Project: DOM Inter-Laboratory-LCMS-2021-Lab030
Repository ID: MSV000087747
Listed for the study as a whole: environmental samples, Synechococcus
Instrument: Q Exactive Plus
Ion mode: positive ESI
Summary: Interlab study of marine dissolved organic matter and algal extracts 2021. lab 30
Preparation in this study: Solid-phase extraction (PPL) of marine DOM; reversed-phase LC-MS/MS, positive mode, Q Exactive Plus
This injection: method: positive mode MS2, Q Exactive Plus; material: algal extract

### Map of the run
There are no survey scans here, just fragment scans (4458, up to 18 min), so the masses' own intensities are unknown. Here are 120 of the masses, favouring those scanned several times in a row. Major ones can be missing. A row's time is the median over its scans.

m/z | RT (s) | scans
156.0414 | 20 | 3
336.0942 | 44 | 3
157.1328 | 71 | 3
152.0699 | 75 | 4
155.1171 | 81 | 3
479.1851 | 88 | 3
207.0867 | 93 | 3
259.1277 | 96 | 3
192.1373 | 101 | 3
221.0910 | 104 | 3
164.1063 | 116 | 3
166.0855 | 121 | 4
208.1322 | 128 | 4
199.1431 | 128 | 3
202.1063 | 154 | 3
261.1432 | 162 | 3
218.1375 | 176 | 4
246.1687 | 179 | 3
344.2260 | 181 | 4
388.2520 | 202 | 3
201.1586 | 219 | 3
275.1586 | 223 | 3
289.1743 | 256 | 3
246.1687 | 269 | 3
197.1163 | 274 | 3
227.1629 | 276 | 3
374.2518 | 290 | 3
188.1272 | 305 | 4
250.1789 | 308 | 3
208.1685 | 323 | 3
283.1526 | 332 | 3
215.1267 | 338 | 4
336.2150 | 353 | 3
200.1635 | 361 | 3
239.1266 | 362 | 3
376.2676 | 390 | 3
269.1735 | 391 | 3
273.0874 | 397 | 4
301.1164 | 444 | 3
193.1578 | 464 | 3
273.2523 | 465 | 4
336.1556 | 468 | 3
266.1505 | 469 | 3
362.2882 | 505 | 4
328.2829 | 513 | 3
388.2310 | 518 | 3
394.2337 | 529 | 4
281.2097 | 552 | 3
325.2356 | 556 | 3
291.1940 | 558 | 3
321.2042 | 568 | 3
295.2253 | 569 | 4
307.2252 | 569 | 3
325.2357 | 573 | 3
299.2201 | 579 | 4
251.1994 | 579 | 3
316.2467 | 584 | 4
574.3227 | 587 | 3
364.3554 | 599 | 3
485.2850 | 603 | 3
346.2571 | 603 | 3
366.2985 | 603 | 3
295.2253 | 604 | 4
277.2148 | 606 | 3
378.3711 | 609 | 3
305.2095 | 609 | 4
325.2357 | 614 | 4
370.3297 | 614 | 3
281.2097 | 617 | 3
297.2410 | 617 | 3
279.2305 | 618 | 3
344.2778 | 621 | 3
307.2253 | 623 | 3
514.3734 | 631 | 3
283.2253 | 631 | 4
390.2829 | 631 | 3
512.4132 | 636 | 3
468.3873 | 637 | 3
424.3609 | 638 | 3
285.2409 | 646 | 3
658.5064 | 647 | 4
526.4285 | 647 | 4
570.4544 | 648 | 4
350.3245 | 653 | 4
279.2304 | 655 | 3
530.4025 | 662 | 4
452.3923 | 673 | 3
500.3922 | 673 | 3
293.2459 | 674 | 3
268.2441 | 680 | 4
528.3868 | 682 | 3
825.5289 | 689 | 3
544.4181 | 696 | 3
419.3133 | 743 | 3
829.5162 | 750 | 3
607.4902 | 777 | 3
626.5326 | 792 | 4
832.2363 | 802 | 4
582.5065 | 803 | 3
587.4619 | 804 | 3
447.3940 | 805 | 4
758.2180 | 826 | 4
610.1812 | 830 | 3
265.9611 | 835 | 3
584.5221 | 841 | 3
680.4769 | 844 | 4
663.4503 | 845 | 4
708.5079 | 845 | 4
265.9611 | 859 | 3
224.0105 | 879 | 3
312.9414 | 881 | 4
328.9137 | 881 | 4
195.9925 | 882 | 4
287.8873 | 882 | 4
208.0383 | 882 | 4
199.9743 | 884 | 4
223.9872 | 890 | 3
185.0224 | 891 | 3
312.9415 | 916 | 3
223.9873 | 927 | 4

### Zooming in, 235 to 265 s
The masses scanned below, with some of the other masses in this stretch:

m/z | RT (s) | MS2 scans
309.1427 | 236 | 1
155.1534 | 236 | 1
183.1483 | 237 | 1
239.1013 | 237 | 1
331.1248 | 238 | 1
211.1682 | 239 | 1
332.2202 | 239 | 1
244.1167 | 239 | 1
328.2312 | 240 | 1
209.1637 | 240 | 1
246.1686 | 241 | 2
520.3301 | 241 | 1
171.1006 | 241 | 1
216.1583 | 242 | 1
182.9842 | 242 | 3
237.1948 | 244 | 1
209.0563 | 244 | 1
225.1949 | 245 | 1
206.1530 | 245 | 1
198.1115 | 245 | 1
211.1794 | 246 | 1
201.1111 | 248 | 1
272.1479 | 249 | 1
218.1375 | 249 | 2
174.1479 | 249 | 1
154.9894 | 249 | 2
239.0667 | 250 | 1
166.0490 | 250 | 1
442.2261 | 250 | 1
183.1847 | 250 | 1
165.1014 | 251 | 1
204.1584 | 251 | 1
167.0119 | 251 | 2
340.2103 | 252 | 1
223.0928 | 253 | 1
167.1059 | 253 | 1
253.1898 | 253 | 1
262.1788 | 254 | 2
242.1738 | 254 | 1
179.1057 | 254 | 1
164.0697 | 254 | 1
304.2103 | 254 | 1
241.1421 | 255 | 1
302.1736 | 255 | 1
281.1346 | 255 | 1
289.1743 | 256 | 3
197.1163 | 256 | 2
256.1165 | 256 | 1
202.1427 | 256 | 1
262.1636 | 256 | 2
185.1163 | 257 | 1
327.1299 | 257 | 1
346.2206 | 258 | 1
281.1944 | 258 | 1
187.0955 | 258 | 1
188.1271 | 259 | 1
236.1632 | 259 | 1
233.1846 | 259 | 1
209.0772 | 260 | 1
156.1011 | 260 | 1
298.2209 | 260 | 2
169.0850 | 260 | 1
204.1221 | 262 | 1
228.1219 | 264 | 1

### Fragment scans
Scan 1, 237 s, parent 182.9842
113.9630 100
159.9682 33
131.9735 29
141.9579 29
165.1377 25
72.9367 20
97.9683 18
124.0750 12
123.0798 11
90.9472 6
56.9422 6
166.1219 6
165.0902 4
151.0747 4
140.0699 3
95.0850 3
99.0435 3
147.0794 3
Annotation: Likely inorganic or metal-containing ion. (p = 0.80)

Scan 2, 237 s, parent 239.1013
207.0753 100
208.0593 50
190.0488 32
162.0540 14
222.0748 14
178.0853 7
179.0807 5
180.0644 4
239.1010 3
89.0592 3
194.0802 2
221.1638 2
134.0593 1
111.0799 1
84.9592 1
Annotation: The ion is C11H15N2O4+. (p = 1.00).
Peaks: 239.1010: C11H15N2O4+ (precursor) | 222.0748: C11H12NO4+ | 208.0593: C10H10NO4+ | 207.0753: C10H11N2O3+ | 190.0488: C10H8NO3+ | 179.0807: C9H11N2O2+ | 178.0853: C10H12NO2+ | 162.0540: C9H8NO2+

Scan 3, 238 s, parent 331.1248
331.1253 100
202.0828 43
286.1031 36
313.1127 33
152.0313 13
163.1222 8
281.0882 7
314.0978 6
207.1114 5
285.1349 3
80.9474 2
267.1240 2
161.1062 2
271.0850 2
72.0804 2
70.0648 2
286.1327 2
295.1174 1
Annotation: Ion C15H20N2NaO5+, likely [M+Na]+ of C15H20N2O5; structure open. (p = 0.97). Class: Carboxylic acids and derivatives.
Peaks: 331.1253: C15H20N2NaO5+ (precursor) | 314.0978: C15H17NNaO5+ | 286.1031: C14H17NNaO4+ | 207.1114: C11H15N2O2+ | 202.0828: C10H13NNaO2+ | 163.1222: C10H15N2+ | 161.1062: C10H13N2+ | 152.0313: C5H7NNaO3+ | 72.0804: C4H10N+ | 70.0648: C4H8N+
Chance of each structure for C15H20N2O5 [M+Na]+: 0.10 COC(=O)C(Cc1ccccc1)NC(=O)CCC(N)C(=O)O (in silico) | 0.08 NC(CCC(=O)NC(CCc1ccccc1)C(=O)O)C(=O)O | 0.82 something else

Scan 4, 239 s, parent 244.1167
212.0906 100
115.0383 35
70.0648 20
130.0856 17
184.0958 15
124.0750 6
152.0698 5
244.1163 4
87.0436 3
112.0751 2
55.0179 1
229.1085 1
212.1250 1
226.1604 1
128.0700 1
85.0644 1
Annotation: Ion C11H18NO5+, likely [M+H]+ of C11H17NO5; structure open. (p = 0.77). Class: Carboxylic acids and derivatives.
Peaks: 244.1163: C11H18NO5+ (precursor) | 212.0906: C10H14NO4+ | 184.0958: C9H14NO3+ | 152.0698: C8H10NO2+ | 130.0856: C6H12NO2+ | 124.0750: C7H10NO+ | 115.0383: C5H7O3+ | 70.0648: C4H8N+
Chance of each structure for C11H17NO5 [M+H]+: 0.27 methyl 1-(4-methoxy-4-oxobutanoyl)pyrrolidine-2-carboxylate, COC(=O)CCC(=O)N1CCCC1C(=O)OC | 0.73 something else

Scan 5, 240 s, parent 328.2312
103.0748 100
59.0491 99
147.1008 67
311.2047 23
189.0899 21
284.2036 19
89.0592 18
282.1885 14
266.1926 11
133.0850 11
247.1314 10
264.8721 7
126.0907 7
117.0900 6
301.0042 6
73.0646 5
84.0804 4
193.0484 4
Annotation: Ion C14H34NO7+, likely [M+NH4]+ of C14H30O7; structure open. (p = 0.99). Class: Organooxygen compounds.
Peaks: 311.2047: C14H31O7+ | 147.1008: C7H15O3+ | 133.0850: C6H13O3+ | 117.0900: C6H13O2+ | 103.0748: C5H11O2+ | 89.0592: C4H9O2+ | 73.0646: C4H9O+ | 59.0491: C3H7O+
Chance of each structure for C14H30O7 [M+NH4]+: 0.47 COCCOCCOCCOCCOCCOCCOC | 0.53 something else

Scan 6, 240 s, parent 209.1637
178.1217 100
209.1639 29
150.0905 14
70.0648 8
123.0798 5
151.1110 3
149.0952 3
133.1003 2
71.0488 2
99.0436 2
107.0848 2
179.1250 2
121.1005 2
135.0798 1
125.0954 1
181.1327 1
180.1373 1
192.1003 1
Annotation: Ion C12H21N2O+, likely [M+H]+ of C12H20N2O; structure open. (p = 0.96).
Peaks: 209.1639: C12H21N2O+ (precursor) | 178.1217: C11H16NO+ | 150.0905: C9H12NO+ | 123.0798: C8H11O+ | 70.0648: C4H8N+

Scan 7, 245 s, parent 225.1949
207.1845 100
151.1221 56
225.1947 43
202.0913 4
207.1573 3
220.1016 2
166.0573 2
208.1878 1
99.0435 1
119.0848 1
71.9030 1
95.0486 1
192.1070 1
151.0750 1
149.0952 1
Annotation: Ion C13H25N2O+, likely [M+H]+ of C13H24N2O; structure open. (p = 0.77).
Peaks: 225.1947: C13H25N2O+ (precursor) | 207.1845: C13H23N2+ | 151.1221: C9H15N2+

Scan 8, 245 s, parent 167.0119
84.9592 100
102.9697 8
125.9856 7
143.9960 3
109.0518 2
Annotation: Likely inorganic or metal-containing ion. (p = 0.80)

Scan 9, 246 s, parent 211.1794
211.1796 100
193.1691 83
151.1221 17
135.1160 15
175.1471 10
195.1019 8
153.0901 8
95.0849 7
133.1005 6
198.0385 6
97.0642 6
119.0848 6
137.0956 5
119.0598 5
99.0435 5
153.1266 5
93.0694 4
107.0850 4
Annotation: Ion C12H23N2O+, likely [M+H]+ of C12H22N2O; structure open. (p = 0.78).
Peaks: 211.1796: C12H23N2O+ (precursor) | 193.1691: C12H21N2+ | 151.1221: C9H15N2+ | 137.0956: C9H13O+ | 135.1160: C10H15+ | 133.1005: C10H13+ | 119.0848: C9H11+ | 107.0850: C8H11+ | 97.0642: C6H9O+ | 95.0849: C7H11+ | 93.0694: C7H9+

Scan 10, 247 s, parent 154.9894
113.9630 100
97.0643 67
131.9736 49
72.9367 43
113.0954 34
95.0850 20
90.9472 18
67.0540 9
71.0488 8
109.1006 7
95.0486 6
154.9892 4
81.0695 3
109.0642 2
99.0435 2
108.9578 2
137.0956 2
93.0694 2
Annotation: Likely iron adduct ion: FeC4H7N2O+. (p = 0.89)

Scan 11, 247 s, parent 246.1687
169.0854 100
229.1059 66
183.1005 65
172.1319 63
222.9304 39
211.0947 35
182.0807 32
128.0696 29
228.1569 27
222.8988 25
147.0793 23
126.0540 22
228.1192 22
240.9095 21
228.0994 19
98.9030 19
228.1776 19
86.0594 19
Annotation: Ion formula probably C12H24NO4+. (p = 0.65).
Peaks: 183.1005: C10H15O3+ | 172.1319: C9H18NO2+ | 169.0854: C9H13O3+ | 147.0793: C10H11O+ | 128.0696: C6H10NO2+ | 126.0540: C6H8NO2+ | 86.0594: C4H8NO+

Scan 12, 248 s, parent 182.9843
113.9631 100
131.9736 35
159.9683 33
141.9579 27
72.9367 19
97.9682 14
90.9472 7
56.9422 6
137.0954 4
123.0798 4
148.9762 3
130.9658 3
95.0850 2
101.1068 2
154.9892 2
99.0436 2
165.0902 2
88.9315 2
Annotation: Likely inorganic or metal-containing ion. (p = 0.80)

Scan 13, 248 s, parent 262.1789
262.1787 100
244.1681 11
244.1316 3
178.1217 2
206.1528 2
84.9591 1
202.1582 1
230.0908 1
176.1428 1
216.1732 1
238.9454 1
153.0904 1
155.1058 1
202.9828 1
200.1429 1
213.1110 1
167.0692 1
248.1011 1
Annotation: The ion is C16H24NO2+. (p = 0.98).
Peaks: 262.1787: C16H24NO2+ (precursor) | 244.1681: C16H22NO+ | 216.1732: C15H22N+ | 206.1528: C13H20NO+ | 202.1582: C14H20N+ | 200.1429: C14H18N+ | 178.1217: C11H16NO+ | 176.1428: C12H18N+ | 155.1058: C9H15O2+ | 153.0904: C9H13O2+
Chance of each structure for C16H23NO2 [M+H]+: 0.05 CC1CC2CC(=O)C3CCCN4CC=CC23C4(O)C1 | 0.05 CC1CC2CC(=O)C3=CCCN4CCCC32C4(O)C1 | 0.04 CC1C=C2N3CCCC4C(=O)CC(C1)C24C(O)CC3 | 0.86 something else

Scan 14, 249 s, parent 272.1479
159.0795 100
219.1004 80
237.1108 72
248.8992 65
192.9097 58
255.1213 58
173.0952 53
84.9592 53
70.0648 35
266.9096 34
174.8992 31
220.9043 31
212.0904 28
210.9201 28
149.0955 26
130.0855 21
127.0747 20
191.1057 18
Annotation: The ion is C13H22NO5+. (p = 0.99).
Peaks: 255.1213: C13H19O5+ | 237.1108: C13H17O4+ | 219.1004: C13H15O3+ | 212.0904: C10H14NO4+ | 191.1057: C12H15O2+ | 173.0952: C12H13O+ | 159.0795: C11H11O+ | 149.0955: C10H13O+ | 127.0747: C7H11O2+

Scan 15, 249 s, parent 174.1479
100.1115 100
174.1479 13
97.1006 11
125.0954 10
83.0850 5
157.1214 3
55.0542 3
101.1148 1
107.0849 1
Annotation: Ion C9H20NO2+, likely [M+H]+ of C9H19NO2; structure open. (p = 0.98).
Peaks: 174.1479: C9H20NO2+ (precursor) | 125.0954: C8H13O+ | 100.1115: C6H14N+ | 97.1006: C7H13+ | 83.0850: C6H11+

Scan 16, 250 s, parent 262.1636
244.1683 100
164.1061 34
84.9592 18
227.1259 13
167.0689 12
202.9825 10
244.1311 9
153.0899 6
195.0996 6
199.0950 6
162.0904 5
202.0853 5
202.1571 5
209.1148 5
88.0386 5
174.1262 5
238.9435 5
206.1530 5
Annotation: The ion is C12H24NO5+. This scan alone may not settle the call.

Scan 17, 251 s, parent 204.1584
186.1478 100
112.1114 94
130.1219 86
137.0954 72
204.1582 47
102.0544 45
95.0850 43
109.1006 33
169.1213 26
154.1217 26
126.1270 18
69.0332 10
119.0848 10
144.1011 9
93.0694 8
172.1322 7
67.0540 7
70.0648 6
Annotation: The ion is C10H22NO3+. (p = 1.00).
Peaks: 204.1582: C10H22NO3+ (precursor) | 186.1478: C10H20NO2+ | 172.1322: C9H18NO2+ | 169.1213: C10H17O2+ | 154.1217: C9H16NO+ | 144.1011: C7H14NO2+ | 137.0954: C9H13O+ | 130.1219: C7H16NO+ | 126.1270: C8H16N+ | 119.0848: C9H11+ | 112.1114: C7H14N+ | 109.1006: C8H13+ | 102.0544: C4H8NO2+ | 95.0850: C7H11+ | 93.0694: C7H9+ | 70.0648: C4H8N+ | 69.0332: C4H5O+ | 67.0540: C5H7+

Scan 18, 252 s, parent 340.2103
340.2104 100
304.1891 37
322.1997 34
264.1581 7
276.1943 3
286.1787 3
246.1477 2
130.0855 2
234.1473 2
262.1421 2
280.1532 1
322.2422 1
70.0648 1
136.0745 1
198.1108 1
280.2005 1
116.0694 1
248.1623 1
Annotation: Ion C18H30NO5+, likely [M+H]+ of C18H29NO5; structure open. (p = 0.97).
Peaks: 340.2104: C18H30NO5+ (precursor) | 322.1997: C18H28NO4+ | 304.1891: C18H26NO3+ | 286.1787: C18H24NO2+ | 276.1943: C17H26NO2+ | 264.1581: C15H22NO3+ | 262.1421: C15H20NO3+ | 246.1477: C15H20NO2+ | 234.1473: C14H20NO2+ | 130.0855: C6H12NO2+

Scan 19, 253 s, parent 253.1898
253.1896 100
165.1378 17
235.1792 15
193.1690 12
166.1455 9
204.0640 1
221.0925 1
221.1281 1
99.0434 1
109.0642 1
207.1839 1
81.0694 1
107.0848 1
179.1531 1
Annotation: Ion formula probably C14H25N2O2+. (p = 0.69).
Peaks: 253.1896: C14H25N2O2+ (precursor) | 235.1792: C14H23N2O+ | 193.1690: C12H21N2+ | 165.1378: C10H17N2+

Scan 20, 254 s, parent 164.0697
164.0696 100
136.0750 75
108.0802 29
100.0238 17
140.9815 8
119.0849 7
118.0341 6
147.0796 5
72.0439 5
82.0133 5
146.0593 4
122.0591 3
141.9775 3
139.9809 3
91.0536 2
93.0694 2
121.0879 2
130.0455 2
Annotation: The ion is C9H10NO2+. (p = 1.00).
Peaks: 164.0696: C9H10NO2+ (precursor) | 146.0593: C9H8NO+ | 136.0750: C8H10NO+ | 122.0591: C7H8NO+ | 108.0802: C7H10N+ | 72.0439: C3H6NO+

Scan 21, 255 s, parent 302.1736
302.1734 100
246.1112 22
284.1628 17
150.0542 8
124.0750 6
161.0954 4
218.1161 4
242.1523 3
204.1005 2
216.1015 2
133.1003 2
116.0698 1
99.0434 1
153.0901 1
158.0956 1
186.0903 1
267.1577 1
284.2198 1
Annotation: Ion C18H24NO3+, likely [M+H]+ of C18H23NO3; structure open. (p = 0.95).
Peaks: 302.1734: C18H24NO3+ (precursor) | 284.1628: C18H22NO2+ | 246.1112: C14H16NO3+ | 242.1523: C16H20NO+ | 218.1161: C13H16NO2+ | 216.1015: C13H14NO2+ | 204.1005: C12H14NO2+ | 186.0903: C12H12NO+ | 161.0954: C11H13O+ | 158.0956: C11H12N+ | 153.0901: C9H13O2+ | 150.0542: C8H8NO2+ | 133.1003: C10H13+ | 124.0750: C7H10NO+ | 116.0698: C5H10NO2+ | 99.0434: C5H7O2+

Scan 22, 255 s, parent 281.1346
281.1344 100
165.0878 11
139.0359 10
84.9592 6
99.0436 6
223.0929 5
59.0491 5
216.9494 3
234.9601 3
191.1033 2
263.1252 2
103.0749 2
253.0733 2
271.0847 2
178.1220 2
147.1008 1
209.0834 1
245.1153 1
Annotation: Ion C13H22NaO5+, likely [M+Na]+ of C13H22O5; structure open. This ion alone may not settle the call. (p = 0.92).
Peaks: 281.1344: C13H22NaO5+ (precursor) | 223.0929: C10H16NaO4+ | 191.1033: C10H16NaO2+ | 165.0878: C8H14NaO2+ | 147.1008: C7H15O3+ | 139.0359: C5H8NaO3+ | 103.0749: C5H11O2+ | 99.0436: C5H7O2+ | 59.0491: C3H7O+

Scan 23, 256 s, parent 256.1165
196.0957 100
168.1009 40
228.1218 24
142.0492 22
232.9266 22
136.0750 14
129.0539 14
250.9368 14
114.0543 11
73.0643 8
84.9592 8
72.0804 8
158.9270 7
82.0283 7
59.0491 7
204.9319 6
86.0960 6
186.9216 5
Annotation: The ion is C12H18NO5+. (p = 0.98). Class: Carboxylic acids and derivatives.
Peaks: 228.1218: C11H18NO4+ | 196.0957: C10H14NO3+ | 168.1009: C9H14NO2+ | 142.0492: C6H8NO3+ | 136.0750: C8H10NO+ | 129.0539: C6H9O3+ | 114.0543: C5H8NO2+ | 86.0960: C5H12N+ | 82.0283: C4H4NO+ | 73.0643: C4H9O+ | 72.0804: C4H10N+ | 59.0491: C3H7O+

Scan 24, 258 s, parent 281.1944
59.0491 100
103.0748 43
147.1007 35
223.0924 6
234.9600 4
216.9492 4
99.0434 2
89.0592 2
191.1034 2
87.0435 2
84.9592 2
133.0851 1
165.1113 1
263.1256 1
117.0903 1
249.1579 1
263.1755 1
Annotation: Ion C13H29O6+, likely [M+H]+ of C13H28O6; structure open. (p = 0.99). Class: Organooxygen compounds.
Peaks: 147.1007: C7H15O3+ | 103.0748: C5H11O2+ | 59.0491: C3H7O+
Chance of each structure for C13H28O6 [M+H]+: 0.06 COCCOCCOCCOCC(C)OCCOC (in silico) | 0.06 COCCOCCOCCOCC(C)OCC(C)O (in silico) | 0.88 something else

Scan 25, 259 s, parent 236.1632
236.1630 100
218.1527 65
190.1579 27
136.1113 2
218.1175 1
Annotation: Ion C14H22NO2+, likely [M+H]+ of C14H21NO2; structure open. (p = 0.96).
Peaks: 236.1630: C14H22NO2+ (precursor) | 218.1527: C14H20NO+ | 190.1579: C13H20N+
Chance of each structure for C14H21NO2 [M+H]+: 0.07 3-methyl-2-(4-propylanilino)butanoic acid, CCCc1ccc(NC(C(=O)O)C(C)C)cc1 | 0.03 2,2-dimethyl-3-(4-propylanilino)propanoic acid, CCCc1ccc(NCC(C)(C)C(=O)O)cc1 | 0.90 something else

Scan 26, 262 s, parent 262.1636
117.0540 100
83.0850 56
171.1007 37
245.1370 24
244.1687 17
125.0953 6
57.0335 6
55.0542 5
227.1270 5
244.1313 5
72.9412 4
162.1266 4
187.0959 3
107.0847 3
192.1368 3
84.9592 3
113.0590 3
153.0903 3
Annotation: The ion is C12H24NO5+. (p = 0.99).
Peaks: 245.1370: C12H21O5+ | 227.1270: C12H19O4+ | 171.1007: C9H15O3+ | 125.0953: C8H13O+ | 117.0540: C5H9O3+ | 83.0850: C6H11+ | 57.0335: C3H5O+ | 55.0542: C4H7+

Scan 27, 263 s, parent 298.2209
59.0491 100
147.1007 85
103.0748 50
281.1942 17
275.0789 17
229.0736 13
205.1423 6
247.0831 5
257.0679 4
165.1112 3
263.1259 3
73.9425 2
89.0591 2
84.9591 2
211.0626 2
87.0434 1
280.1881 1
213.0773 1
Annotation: Comes out with scan 24, and together they fit one molecule, C13H28O6, as [M+H]+ there and [M+NH4]+ here. The ion is then C13H32NO6+.
Peaks: 281.1942: C13H29O6+ | 205.1423: C10H21O4+ | 147.1007: C7H15O3+ | 103.0748: C5H11O2+ | 59.0491: C3H7O+

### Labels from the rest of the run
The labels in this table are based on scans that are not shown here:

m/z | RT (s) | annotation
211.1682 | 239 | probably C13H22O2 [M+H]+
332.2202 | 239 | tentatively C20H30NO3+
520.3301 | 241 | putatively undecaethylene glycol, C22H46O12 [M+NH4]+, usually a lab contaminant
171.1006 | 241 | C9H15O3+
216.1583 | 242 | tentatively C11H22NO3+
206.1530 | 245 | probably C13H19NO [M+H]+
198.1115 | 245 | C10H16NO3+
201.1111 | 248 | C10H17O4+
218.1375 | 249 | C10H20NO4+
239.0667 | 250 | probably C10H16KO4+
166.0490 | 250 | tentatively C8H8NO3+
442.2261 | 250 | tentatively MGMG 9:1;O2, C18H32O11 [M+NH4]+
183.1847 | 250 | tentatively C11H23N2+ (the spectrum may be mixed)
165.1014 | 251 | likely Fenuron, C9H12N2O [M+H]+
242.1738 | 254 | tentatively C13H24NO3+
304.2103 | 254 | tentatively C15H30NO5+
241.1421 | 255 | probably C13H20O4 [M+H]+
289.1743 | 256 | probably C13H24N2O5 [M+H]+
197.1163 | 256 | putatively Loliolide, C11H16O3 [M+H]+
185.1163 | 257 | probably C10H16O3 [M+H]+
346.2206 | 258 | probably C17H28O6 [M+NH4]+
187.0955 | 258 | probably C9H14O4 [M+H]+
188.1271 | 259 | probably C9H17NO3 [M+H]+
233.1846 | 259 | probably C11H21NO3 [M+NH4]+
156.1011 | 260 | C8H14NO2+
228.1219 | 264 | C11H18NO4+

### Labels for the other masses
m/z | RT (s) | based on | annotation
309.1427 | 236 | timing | probably [M+H]+ of the molecule that gives 331.1248 (C15H20N2O5)
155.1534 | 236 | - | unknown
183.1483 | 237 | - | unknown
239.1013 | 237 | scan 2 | C11H15N2O4+
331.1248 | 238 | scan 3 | probably C15H20N2O5 [M+Na]+
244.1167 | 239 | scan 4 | probably C11H17NO5 [M+H]+
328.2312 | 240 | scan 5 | probably C14H30O7 [M+NH4]+
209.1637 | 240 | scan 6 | probably C12H20N2O [M+H]+
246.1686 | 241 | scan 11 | tentatively C12H24NO4+
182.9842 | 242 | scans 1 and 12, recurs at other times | probably an inorganic or metal-containing ion (perhaps background, or a peak's tail)
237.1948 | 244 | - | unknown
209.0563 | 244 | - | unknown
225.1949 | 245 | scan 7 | probably C13H24N2O [M+H]+
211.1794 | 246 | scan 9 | probably C12H22N2O [M+H]+
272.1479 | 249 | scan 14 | C13H22NO5+
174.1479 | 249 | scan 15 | probably C9H19NO2 [M+H]+
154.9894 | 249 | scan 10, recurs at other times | probably an iron adduct ion (perhaps background, or a peak's tail)
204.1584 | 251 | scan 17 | C10H22NO3+
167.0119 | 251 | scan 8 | probably an inorganic or metal-containing ion
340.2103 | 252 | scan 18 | probably C18H29NO5 [M+H]+
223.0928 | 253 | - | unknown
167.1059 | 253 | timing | probably [M+H-H2O]+ of the molecule that gives 185.1163 (C10H16O3)
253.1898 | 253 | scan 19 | tentatively C14H25N2O2+
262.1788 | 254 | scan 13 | C16H24NO2+
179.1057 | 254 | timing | probably [M+H-H2O]+ of the molecule that gives 197.1163 (putatively Loliolide)
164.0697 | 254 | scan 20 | C9H10NO2+
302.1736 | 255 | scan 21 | probably C18H23NO3 [M+H]+
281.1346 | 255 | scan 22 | probably C13H22O5 [M+Na]+
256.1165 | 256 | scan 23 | C12H18NO5+
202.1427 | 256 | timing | probably [M+NH4]+ of the molecule that gives 185.1163 (C10H16O3)
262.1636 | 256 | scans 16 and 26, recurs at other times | probably C12H24NO5+ (perhaps background, or a peak's tail)
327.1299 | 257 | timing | probably [M+K]+ of the molecule that gives 289.1743 (C13H24N2O5)
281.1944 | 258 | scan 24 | probably C13H28O6 [M+H]+
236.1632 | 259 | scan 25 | probably C14H21NO2 [M+H]+
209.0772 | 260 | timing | probably [M+Na]+ of the molecule that gives 187.0955 (C9H14O4)
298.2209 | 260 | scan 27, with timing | probably [M+NH4]+ of the molecule that gives 281.1944 (C13H28O6)
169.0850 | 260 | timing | probably [M+H-H2O]+ of the molecule that gives 187.0955 (C9H14O4)
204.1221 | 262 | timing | probably [M+NH4]+ of the molecule that gives 187.0955 (C9H14O4)

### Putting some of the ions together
- At 238 s, 2 masses probably come from one molecule, C15H20N2O5: 331.1248 [M+Na]+ and 309.1427 [M+H]+.
- At 256 s, 2 masses probably come from one molecule, C13H24N2O5: 289.1743 [M+H]+ and 327.1299 [M+K]+.
- At 256 s, 2 masses probably come from one molecule, putatively Loliolide (C11H16O3): 197.1163 [M+H]+ and 179.1057 [M+H-H2O]+.
- At 257 s, 3 masses probably come from one molecule, C10H16O3: 185.1163 [M+H]+, 202.1427 [M+NH4]+ and 167.1059 [M+H-H2O]+.
- At 258 s, 2 masses probably come from one molecule, C13H28O6: 281.1944 [M+H]+ and 298.2209 [M+NH4]+.
- At 258 s, 4 masses probably come from one molecule, C9H14O4: 187.0955 [M+H]+, 209.0772 [M+Na]+, 204.1221 [M+NH4]+ and 169.0850 [M+H-H2O]+.